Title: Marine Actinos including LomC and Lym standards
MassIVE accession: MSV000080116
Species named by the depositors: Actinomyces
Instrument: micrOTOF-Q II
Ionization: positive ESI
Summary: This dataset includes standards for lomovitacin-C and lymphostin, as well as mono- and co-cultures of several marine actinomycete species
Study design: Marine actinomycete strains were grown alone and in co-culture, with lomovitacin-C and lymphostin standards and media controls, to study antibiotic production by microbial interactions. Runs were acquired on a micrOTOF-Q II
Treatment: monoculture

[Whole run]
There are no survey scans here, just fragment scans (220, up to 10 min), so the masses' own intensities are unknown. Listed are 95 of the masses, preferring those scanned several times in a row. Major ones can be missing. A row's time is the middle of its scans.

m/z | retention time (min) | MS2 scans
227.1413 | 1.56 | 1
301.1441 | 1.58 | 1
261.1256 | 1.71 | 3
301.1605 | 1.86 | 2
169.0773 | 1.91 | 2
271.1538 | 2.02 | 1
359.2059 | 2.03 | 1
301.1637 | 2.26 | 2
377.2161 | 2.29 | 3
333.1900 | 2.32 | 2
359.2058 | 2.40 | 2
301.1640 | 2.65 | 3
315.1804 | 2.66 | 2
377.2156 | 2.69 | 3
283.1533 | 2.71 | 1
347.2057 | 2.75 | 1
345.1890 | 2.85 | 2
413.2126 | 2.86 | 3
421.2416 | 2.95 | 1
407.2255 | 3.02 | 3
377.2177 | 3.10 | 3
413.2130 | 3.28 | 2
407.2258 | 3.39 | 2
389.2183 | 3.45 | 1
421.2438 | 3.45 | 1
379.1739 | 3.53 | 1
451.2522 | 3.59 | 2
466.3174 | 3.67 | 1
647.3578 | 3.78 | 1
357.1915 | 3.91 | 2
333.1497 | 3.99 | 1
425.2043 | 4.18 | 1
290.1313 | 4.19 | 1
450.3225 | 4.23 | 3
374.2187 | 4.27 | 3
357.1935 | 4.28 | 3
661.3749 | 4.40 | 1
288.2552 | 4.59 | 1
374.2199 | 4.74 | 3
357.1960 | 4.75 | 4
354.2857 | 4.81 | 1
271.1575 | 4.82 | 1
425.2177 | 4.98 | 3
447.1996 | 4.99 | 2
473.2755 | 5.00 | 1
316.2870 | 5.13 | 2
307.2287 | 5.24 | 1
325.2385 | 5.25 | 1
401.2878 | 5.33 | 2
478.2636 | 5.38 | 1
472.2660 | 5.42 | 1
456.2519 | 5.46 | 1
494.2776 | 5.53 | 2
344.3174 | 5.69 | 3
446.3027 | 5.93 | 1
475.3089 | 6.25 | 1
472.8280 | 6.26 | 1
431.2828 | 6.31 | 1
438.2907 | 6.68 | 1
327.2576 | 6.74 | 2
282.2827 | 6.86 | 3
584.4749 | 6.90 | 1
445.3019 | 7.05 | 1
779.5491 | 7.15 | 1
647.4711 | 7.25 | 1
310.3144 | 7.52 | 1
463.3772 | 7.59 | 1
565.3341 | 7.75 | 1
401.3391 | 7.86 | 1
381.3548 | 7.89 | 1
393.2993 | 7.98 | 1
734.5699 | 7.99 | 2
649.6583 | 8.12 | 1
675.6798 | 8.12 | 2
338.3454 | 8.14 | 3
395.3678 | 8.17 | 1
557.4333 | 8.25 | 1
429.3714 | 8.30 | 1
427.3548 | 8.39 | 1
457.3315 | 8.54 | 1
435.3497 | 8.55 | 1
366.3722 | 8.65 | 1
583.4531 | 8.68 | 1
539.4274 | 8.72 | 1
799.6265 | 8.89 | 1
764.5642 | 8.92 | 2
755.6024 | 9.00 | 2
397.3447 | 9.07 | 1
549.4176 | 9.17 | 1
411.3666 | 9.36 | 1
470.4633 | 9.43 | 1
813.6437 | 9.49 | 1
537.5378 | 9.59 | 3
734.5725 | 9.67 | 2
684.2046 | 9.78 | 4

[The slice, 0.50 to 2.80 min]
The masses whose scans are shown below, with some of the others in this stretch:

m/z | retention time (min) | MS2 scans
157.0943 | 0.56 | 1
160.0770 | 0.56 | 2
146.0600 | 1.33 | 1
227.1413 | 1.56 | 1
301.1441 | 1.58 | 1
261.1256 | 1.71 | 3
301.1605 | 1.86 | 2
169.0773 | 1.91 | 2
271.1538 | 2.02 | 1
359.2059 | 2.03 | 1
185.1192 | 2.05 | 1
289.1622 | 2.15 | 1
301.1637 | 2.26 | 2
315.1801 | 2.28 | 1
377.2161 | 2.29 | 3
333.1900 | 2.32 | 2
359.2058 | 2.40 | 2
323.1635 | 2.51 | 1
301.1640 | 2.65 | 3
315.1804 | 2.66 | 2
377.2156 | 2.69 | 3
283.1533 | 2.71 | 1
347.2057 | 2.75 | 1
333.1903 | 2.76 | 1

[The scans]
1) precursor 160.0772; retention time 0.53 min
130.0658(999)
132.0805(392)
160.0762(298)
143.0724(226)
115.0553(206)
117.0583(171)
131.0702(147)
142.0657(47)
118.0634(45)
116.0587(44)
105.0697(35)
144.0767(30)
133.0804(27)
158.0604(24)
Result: Tentatively quinolin-4-ylmethanol, OCc1ccnc2ccccc12 (C10H9NO, [M+H]+). (p = 0.60).
Peak assignments: 115.0553: C9H7+ (CH3NO lost); 130.0658: C9H8N+ (CH2O lost); 132.0805: C9H10N+ (CO lost); 142.0657: C10H8N+ (H2O lost); 160.0762: C10H10NO+ precursor
Candidates for C10H9NO [M+H]+, with the chance of each: quinolin-4-ylmethanol, OCc1ccnc2ccccc12, p=60%; something else, p=40%

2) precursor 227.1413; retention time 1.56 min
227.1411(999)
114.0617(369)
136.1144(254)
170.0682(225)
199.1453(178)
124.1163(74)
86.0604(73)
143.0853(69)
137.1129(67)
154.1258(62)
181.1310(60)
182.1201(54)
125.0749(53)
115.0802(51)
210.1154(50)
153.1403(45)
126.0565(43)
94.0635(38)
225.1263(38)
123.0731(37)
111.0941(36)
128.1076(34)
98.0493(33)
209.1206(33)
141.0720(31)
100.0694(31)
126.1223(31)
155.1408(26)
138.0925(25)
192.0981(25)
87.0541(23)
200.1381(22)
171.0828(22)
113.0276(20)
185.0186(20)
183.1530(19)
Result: Best ion formula, uncertain: C11H19N2O3+. A better scan would help confirm this.

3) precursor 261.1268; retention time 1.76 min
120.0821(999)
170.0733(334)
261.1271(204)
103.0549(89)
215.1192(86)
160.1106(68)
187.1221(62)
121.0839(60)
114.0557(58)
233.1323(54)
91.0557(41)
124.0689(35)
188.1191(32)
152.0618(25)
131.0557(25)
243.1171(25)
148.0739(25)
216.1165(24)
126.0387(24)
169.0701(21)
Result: Tentatively cyclo(Phe-4-Hyp), O=C1C(Cc2ccccc2)N=C(O)C2CC(O)CN12 (C14H16N2O3, [M+H]+). (p = 0.53). Likely class: Carboxylic acids and derivatives.
Peak assignments: 91.0557: C7H7+; 103.0549: C8H7+; 114.0557: C5H8NO2+; 120.0821: C8H10N+; 160.1106: C11H14N+; 187.1221: C12H15N2+ (C2H2O3 lost); 215.1192: C13H15N2O+ (CH2O2 lost)
Candidates for C14H16N2O3 [M+H]+, with the chance of each: cyclo(Phe-4-Hyp), O=C1C(Cc2ccccc2)N=C(O)C2CC(O)CN12, p=53%; cyclo(-L-Phe-D-6-Hyp), O=C1C(Cc2ccccc2)N=C(O)C2(O)CCCN12, p=12%; 3S-hydroxylcyclo(S-Pro-S-Phe), O=C1NC(Cc2ccccc2)C(=O)N2C(O)CCC12, p=7%; O=C1NC(Cc2ccccc2)C(=O)N2CCC(O)C12, p=4%; something else, p=24%

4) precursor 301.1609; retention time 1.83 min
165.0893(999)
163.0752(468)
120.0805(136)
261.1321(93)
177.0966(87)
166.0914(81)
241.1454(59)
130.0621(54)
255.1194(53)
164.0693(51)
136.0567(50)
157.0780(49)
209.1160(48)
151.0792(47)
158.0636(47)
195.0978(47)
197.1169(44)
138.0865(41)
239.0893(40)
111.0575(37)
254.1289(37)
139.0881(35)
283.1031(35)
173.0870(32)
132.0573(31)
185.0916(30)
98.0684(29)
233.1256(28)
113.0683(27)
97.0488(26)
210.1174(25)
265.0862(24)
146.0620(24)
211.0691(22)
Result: Candidate ion formulas, none certain: C14H25N2O3S+, score 0.09. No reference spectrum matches.

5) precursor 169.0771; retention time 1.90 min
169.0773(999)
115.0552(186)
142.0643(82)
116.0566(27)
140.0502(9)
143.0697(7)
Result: Tentatively Norharman, c1ccc2c(c1)[nH]c1cnccc12 (C11H8N2, [M+H]+). (p = 0.53).
Peak assignments: 115.0552: C9H7+ (C2H2N2 lost); 140.0502: C10H6N+ (CH3N lost); 142.0643: C10H8N+ (HCN lost); 169.0773: C11H9N2+ precursor
Candidates for C11H8N2 [M+H]+, with the chance of each: Norharman, c1ccc2c(c1)[nH]c1cnccc12, p=53%; 5-Carboline, c1ccc2c(c1)[nH]c1ccncc12, p=4%; something else, p=43%

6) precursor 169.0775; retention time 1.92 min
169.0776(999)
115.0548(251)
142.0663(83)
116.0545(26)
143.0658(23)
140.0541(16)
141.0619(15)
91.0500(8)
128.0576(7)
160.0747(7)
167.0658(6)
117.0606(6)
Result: Tentatively Norharman, c1ccc2c(c1)[nH]c1cnccc12 (C11H8N2, [M+H]+). A better scan would help confirm this. (p = 0.51).
Peak assignments: 115.0548: C9H7+ (C2H2N2 lost); 142.0663: C10H8N+ (HCN lost); 169.0776: C11H9N2+ precursor
Candidates for C11H8N2 [M+H]+, with the chance of each: Norharman, c1ccc2c(c1)[nH]c1cnccc12, p=51%; 5-Carboline, c1ccc2c(c1)[nH]c1ccncc12, p=4%; something else, p=45%

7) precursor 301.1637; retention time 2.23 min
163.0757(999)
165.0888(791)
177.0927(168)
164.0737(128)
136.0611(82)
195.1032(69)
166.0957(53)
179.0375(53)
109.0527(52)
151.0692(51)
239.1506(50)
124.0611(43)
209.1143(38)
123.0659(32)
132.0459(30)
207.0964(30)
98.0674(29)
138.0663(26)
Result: Ion C11H21N6O4+, likely [M+H]+ of C11H20N6O4; structure open. A better scan would help confirm this. (p = 0.88).
Candidates, with the chance of each: COCNc1nc(N(CO)COC)nc(N(CO)COC)n1 as [M+H-H2O]+, p=15%; COCNc1nc(NC(C)=O)nc(N(COC)COC)n1 as [M+H]+, p=6%; COCN(CO)c1nc(NCO)nc(N(COC)COC)n1 as [M+H-H2O]+, p=5%; COCNc1nc(N(C)COC)nc(N(C=O)COC)n1 as [M+H]+, p=3%; something else, p=71%

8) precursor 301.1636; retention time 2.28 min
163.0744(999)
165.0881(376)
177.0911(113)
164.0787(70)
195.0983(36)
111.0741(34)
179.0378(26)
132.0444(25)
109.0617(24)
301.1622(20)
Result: Ion C11H21N6O4+, likely [M+H]+ of C11H20N6O4; structure open. A better scan would help confirm this. (p = 0.80).
Candidates, with the chance of each: COCNc1nc(N(CO)COC)nc(N(CO)COC)n1 as [M+H-H2O]+, p=13%; COCNc1nc(NC(C)=O)nc(N(COC)COC)n1 as [M+H]+, p=5%; COCN(CO)c1nc(NCO)nc(N(COC)COC)n1 as [M+H-H2O]+, p=5%; COCNc1nc(N(C)COC)nc(N(C=O)COC)n1 as [M+H]+, p=3%; something else, p=74%

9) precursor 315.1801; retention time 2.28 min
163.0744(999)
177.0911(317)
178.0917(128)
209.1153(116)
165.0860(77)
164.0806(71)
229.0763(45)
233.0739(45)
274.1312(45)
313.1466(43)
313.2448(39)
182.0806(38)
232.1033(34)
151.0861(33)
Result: Best ion formula, uncertain: C12H23N6O4+. This ion alone may not settle the call. (p = 0.89).
Peak assignments: 209.1153: C8H13N6O+

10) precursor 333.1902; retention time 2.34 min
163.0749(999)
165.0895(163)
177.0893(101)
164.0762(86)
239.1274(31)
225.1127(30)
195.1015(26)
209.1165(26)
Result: Ion C12H25N6O5+, likely [M+H]+ of C12H24N6O5; structure open. (p = 0.95).
Candidates for C12H24N6O5 [M+H]+, with the chance of each: COCN(COC)c1nc(NCO)nc(N(COC)COC)n1, p=47%; COCNc1nc(N(CO)COC)nc(N(COC)COC)n1, p=30%; something else, p=23%

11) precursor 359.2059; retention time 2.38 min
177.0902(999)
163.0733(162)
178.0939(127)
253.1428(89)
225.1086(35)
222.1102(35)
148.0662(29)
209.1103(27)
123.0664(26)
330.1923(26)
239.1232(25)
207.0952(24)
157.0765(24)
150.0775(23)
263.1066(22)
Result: Tentatively COCN(CO)c1nc(N(COC)COC)nc(N(COC)COC)n1 or a related isomer (C14H28N6O6, [M+H-H2O]+). A better scan would help confirm this. (p = 0.69).
Peak assignments: 253.1428: C10H17N6O2+
Candidates for C14H28N6O6 [M+H-H2O]+, with the chance of each: COCN(CO)c1nc(N(COC)COC)nc(N(COC)COC)n1, p=27%; something else, p=73%

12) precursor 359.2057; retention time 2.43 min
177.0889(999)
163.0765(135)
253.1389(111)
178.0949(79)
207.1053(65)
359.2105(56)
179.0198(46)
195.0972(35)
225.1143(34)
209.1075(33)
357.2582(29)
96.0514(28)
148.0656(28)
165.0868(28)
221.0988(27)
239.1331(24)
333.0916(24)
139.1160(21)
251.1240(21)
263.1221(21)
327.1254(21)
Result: Tentatively COCN(CO)c1nc(N(COC)COC)nc(N(COC)COC)n1 or a related isomer (C14H28N6O6, [M+H-H2O]+). A better scan would help confirm this. (p = 0.69).
Peak assignments: 163.0765: C10H11O2+
Candidates for C14H28N6O6 [M+H-H2O]+, with the chance of each: COCN(CO)c1nc(N(COC)COC)nc(N(COC)COC)n1, p=27%; something else, p=73%

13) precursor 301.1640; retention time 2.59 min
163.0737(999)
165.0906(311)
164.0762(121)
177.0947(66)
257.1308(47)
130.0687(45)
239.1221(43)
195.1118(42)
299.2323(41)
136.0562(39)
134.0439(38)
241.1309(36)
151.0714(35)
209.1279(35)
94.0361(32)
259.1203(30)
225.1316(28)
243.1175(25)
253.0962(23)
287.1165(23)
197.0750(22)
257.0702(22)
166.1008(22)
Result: Ion C11H21N6O4+, likely [M+H]+ of C11H20N6O4; structure open. A better scan would help confirm this. (p = 0.78).
Candidates, with the chance of each: COCNc1nc(N(CO)COC)nc(N(CO)COC)n1 as [M+H-H2O]+, p=13%; COCNc1nc(NC(C)=O)nc(N(COC)COC)n1 as [M+H]+, p=5%; COCN(CO)c1nc(NCO)nc(N(COC)COC)n1 as [M+H-H2O]+, p=5%; COCNc1nc(N(C)COC)nc(N(C=O)COC)n1 as [M+H]+, p=3%; something else, p=74%

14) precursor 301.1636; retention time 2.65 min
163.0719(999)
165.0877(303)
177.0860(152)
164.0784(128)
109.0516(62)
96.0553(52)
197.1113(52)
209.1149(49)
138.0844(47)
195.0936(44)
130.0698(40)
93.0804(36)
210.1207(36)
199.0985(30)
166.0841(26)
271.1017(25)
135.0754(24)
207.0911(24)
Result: No formula scored well. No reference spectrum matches.

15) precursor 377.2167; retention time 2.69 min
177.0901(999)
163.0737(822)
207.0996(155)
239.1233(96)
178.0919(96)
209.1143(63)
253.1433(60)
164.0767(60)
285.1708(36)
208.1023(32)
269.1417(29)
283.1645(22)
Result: [M+H]+ of C14H28N6O6, probably COCN(CO)c1nc(N(COC)COC)nc(N(COC)COC)n1. (p = 0.86). Likely class: Organonitrogen compounds.
Peak assignments: 209.1143: C7H17N2O5+; 239.1233: C8H19N2O6+
Candidates for C14H28N6O6 [M+H]+, with the chance of each: COCN(CO)c1nc(N(COC)COC)nc(N(COC)COC)n1, p=86%; COCN(COC)c1nc(N(COC)COC)nc(N(COC)OC)n1, p=3%; something else, p=11%

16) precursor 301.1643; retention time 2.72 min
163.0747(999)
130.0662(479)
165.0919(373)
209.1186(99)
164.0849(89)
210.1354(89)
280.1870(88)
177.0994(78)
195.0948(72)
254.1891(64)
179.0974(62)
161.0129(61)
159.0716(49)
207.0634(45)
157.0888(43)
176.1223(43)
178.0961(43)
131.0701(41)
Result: No formula scored well. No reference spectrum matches.

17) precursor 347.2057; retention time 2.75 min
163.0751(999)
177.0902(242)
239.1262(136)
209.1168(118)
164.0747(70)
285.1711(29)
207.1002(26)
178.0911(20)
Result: Tentatively COCNc1nc(N(COC)COC)nc(N(COC)COC)n1 (C13H26N6O5, [M+H]+). (p = 0.69). Likely class: Triazines.
Candidates for C13H26N6O5 [M+H]+, with the chance of each: COCNc1nc(N(COC)COC)nc(N(COC)COC)n1, p=69%; something else, p=31%

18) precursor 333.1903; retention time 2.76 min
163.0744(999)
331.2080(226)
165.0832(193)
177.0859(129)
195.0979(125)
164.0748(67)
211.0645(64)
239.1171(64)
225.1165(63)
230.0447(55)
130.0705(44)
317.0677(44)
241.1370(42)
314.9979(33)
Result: Ion C12H25N6O5+, likely [M+H]+ of C12H24N6O5; structure open. A better scan would help confirm this. (p = 0.91).
Peak assignments: 195.0979: C6H15N2O5+
Candidates for C12H24N6O5 [M+H]+, with the chance of each: COCN(COC)c1nc(NCO)nc(N(COC)COC)n1, p=42%; COCNc1nc(N(CO)COC)nc(N(COC)COC)n1, p=27%; something else, p=31%

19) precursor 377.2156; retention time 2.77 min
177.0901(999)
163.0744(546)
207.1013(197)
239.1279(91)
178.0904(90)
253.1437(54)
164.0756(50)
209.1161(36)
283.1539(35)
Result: [M+H]+ of C14H28N6O6; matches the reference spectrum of COCN(CO)c1nc(N(COC)COC)nc(N(COC)COC)n1. Isomers are not excluded.
Peak assignments: 283.1539: C11H19N6O3+

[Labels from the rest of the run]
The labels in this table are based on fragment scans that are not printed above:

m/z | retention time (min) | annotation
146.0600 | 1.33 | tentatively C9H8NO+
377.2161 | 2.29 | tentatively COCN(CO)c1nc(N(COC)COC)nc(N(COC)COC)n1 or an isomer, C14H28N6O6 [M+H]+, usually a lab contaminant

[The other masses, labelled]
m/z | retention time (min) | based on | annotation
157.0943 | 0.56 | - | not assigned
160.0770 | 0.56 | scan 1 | tentatively quinolin-4-ylmethanol, C10H9NO [M+H]+
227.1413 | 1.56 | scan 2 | tentatively C11H19N2O3+
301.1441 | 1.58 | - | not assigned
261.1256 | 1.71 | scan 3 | tentatively cyclo(Phe-4-Hyp), C14H16N2O3 [M+H]+
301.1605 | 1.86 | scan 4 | not assigned
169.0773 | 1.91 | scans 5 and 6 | tentatively Norharman, C11H8N2 [M+H]+
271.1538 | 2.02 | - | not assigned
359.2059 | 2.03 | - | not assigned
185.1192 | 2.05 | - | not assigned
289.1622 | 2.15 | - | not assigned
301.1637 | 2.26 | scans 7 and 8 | probably C11H20N6O4 [M+H]+
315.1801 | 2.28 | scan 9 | tentatively C12H23N6O4+
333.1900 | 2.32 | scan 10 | probably C12H24N6O5 [M+H]+
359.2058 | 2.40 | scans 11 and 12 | tentatively COCN(CO)c1nc(N(COC)COC)nc(N(COC)COC)n1 or an isomer, C14H28N6O6 [M+H-H2O]+, usually a lab contaminant
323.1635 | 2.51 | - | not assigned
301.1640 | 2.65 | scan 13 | probably C11H20N6O4 [M+H]+
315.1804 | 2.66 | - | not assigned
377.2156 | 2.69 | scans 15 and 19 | likely COCN(CO)c1nc(N(COC)COC)nc(N(COC)COC)n1, C14H28N6O6 [M+H]+, usually a lab contaminant
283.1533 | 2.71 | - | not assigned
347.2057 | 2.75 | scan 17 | tentatively COCNc1nc(N(COC)COC)nc(N(COC)COC)n1, C13H26N6O5 [M+H]+, usually a lab contaminant
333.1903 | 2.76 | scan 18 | probably C12H24N6O5 [M+H]+